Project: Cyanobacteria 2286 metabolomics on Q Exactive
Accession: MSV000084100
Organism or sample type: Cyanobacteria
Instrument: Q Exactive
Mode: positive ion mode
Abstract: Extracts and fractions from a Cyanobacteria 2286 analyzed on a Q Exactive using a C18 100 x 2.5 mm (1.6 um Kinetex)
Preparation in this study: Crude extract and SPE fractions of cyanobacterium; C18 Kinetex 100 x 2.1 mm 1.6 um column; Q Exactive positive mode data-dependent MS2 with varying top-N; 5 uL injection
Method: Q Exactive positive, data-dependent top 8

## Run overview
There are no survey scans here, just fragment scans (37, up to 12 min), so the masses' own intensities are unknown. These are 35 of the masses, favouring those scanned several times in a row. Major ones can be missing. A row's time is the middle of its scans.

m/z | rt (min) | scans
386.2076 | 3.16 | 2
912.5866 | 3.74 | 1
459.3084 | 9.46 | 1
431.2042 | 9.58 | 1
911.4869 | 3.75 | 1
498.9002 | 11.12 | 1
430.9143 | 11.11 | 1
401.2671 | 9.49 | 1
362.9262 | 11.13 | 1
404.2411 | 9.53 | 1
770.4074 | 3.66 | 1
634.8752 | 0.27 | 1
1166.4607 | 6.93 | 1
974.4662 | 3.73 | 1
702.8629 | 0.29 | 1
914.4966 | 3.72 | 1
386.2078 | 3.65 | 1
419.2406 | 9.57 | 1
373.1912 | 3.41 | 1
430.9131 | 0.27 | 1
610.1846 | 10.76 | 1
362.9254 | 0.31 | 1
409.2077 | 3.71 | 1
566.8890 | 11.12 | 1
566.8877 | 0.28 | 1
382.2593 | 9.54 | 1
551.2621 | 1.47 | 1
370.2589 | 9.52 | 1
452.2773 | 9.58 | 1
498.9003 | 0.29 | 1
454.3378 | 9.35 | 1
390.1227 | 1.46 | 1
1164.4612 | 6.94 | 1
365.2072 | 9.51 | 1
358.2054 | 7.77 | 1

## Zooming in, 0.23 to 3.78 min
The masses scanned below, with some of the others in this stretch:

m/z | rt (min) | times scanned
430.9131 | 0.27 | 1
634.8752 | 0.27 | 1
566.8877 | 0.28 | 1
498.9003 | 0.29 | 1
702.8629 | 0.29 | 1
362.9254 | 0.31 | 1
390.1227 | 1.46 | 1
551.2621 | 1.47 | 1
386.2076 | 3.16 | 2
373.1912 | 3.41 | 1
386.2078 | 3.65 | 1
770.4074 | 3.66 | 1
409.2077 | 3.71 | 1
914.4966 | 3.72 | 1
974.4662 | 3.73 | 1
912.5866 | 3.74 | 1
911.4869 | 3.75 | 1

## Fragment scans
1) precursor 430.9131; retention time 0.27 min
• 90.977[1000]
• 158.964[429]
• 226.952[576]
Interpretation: Likely salt cluster ion. (p = 0.80)

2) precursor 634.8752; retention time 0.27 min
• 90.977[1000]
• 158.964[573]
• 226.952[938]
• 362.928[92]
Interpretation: Likely salt cluster ion. (p = 0.80)

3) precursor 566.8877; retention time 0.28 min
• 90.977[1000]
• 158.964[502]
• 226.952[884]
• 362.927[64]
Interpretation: Likely salt cluster ion. (p = 0.80)

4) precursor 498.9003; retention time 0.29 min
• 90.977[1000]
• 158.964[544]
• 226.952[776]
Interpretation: Likely salt cluster ion. (p = 0.96)

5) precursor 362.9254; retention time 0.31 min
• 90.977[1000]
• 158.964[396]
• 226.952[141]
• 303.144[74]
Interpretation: Likely salt cluster ion. (p = 0.94)

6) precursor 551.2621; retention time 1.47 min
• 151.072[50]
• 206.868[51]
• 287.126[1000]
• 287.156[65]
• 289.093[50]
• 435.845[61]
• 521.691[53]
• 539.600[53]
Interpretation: Ion formula probably C30H40NaO8+. (p = 0.86).
Peak assignments: 287.126 C15H20NaO4+ | 289.093 C12H17O8+

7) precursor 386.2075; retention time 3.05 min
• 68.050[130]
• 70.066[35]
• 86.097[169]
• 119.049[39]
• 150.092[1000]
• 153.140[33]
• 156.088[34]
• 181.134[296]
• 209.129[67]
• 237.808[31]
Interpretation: C21H28N3O4+; most likely C21H27N3O4 as [M+H]+. No structure assigned. (p = 0.87). Class: Carboxylic acids and derivatives.
Peak assignments: 68.050 C4H6N+ | 86.097 C5H12N+ | 150.092 C9H12NO+ | 181.134 C10H17N2O+ | 209.129 C11H17N2O2+ (loss of C10H11NO2)

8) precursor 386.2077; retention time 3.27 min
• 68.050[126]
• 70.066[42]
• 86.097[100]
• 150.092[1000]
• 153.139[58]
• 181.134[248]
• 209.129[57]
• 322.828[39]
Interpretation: C21H28N3O4+; most likely C21H27N3O4 as [M+H]+. No structure assigned. (p = 0.87). Class: Carboxylic acids and derivatives.
Peak assignments: 68.050 C4H6N+ | 70.066 C4H8N+ | 86.097 C5H12N+ | 150.092 C9H12NO+ | 153.139 C9H17N2+ | 181.134 C10H17N2O+ | 209.129 C11H17N2O2+ (loss of C10H11NO2)

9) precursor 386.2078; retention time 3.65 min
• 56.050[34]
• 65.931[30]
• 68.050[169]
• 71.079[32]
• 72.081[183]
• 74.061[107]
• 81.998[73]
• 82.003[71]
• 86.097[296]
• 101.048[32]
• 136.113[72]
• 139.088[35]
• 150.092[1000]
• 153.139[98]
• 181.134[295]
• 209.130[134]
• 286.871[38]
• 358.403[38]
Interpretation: C21H28N3O4+; most likely C21H27N3O4 as [M+H]+. No structure assigned. (p = 0.84). Class: Carboxylic acids and derivatives.
Peak assignments: 68.050 C4H6N+ | 72.081 C4H10N+ | 74.061 C3H8NO+ | 86.097 C5H12N+ | 136.113 C9H14N+ | 150.092 C9H12NO+ | 153.139 C9H17N2+ | 181.134 C10H17N2O+ | 209.130 C11H17N2O2+ (loss of C10H11NO2)

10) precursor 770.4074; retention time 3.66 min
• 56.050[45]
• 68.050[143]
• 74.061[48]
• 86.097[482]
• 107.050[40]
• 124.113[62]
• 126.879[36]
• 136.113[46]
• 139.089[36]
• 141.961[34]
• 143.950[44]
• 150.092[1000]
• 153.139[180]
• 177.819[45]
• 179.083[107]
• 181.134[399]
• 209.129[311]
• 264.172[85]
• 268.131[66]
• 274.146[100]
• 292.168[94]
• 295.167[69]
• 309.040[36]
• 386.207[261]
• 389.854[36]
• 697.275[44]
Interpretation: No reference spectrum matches. No formula scored well. Fragments with one fitting formula: 153.139 C9H17N2+, 124.113 C8H14N+, 86.097 C5H12N+, 68.050 C4H6N+. Commonly read as 86.097 (leucine or isoleucine immonium), though other structures fit.

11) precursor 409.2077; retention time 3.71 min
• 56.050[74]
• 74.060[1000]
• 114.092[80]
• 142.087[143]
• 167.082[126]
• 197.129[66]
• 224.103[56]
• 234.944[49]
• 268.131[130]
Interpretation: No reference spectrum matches. No formula scored well. Fragments with one fitting formula: 142.087 C7H12NO2+, 114.092 C6H12NO+, 74.060 C3H8NO+, 56.050 C3H6N+.

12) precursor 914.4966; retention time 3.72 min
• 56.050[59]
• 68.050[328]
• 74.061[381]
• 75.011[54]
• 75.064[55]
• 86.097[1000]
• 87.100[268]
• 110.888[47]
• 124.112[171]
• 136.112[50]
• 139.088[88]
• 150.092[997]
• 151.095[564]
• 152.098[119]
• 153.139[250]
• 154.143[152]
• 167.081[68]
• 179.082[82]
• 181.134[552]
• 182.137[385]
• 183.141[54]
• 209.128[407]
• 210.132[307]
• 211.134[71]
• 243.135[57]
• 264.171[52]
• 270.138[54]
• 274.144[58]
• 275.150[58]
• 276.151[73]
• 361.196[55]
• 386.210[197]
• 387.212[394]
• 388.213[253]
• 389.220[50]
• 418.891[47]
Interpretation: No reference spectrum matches. No formula scored well. Fragments with one fitting formula: 153.139 C9H17N2+, 139.088 C7H11N2O+, 124.112 C8H14N+, 86.097 C5H12N+, 74.061 C3H8NO+, 68.050 C4H6N+, 56.050 C3H6N+. Commonly read as 86.097 (leucine or isoleucine immonium), though other structures fit.

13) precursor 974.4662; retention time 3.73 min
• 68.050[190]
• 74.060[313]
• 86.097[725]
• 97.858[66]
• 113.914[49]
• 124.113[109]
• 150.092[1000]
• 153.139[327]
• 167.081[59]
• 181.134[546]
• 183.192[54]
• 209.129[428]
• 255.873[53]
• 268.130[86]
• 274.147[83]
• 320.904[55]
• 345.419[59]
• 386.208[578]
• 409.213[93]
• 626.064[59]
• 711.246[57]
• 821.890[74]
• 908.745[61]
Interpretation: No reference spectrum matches. No formula scored well. Fragments with one fitting formula: 153.139 C9H17N2+, 124.113 C8H14N+, 86.097 C5H12N+, 74.060 C3H8NO+, 68.050 C4H6N+. Commonly read as 86.097 (leucine or isoleucine immonium), though other structures fit.

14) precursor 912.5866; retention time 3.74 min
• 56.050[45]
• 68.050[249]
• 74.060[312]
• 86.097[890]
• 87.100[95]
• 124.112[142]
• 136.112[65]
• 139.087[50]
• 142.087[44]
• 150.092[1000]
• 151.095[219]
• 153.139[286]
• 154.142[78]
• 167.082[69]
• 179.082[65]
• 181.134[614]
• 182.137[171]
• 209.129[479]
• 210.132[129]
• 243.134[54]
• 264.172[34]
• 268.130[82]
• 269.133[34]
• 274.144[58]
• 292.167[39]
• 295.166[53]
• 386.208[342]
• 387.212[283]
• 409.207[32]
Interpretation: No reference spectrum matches. No formula scored well. Fragments with one fitting formula: 153.139 C9H17N2+, 136.112 C9H14N+, 124.112 C8H14N+, 86.097 C5H12N+, 74.060 C3H8NO+, 68.050 C4H6N+. Commonly read as 86.097 (leucine or isoleucine immonium), though other structures fit.

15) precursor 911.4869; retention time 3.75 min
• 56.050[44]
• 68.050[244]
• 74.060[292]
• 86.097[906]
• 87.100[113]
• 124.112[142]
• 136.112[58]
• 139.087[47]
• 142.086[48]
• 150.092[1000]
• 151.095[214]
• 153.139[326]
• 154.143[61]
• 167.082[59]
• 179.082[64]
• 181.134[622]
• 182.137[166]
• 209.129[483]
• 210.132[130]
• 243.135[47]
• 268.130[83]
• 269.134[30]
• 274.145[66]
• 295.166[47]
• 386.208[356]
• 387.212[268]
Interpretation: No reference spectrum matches. No formula scored well. Fragments with one fitting formula: 153.139 C9H17N2+, 136.112 C9H14N+, 124.112 C8H14N+, 86.097 C5H12N+, 74.060 C3H8NO+, 68.050 C4H6N+. Commonly read as 86.097 (leucine or isoleucine immonium), though other structures fit.

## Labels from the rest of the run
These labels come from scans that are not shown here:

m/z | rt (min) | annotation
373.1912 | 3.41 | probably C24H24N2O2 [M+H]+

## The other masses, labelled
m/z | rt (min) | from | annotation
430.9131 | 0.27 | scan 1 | probably a salt cluster ion
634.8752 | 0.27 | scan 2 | probably a salt cluster ion
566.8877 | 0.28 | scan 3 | probably a salt cluster ion
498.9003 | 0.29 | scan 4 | probably a salt cluster ion
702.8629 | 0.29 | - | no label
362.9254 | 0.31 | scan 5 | probably a salt cluster ion
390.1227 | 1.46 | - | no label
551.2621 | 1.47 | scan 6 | tentatively C30H40NaO8+
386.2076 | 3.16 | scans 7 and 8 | probably C21H27N3O4 [M+H]+
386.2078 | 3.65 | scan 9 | probably C21H27N3O4 [M+H]+
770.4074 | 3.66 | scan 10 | no label
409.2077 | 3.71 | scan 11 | no label
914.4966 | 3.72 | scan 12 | no label
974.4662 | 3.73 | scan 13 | no label
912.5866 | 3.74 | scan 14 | no label
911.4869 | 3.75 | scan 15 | no label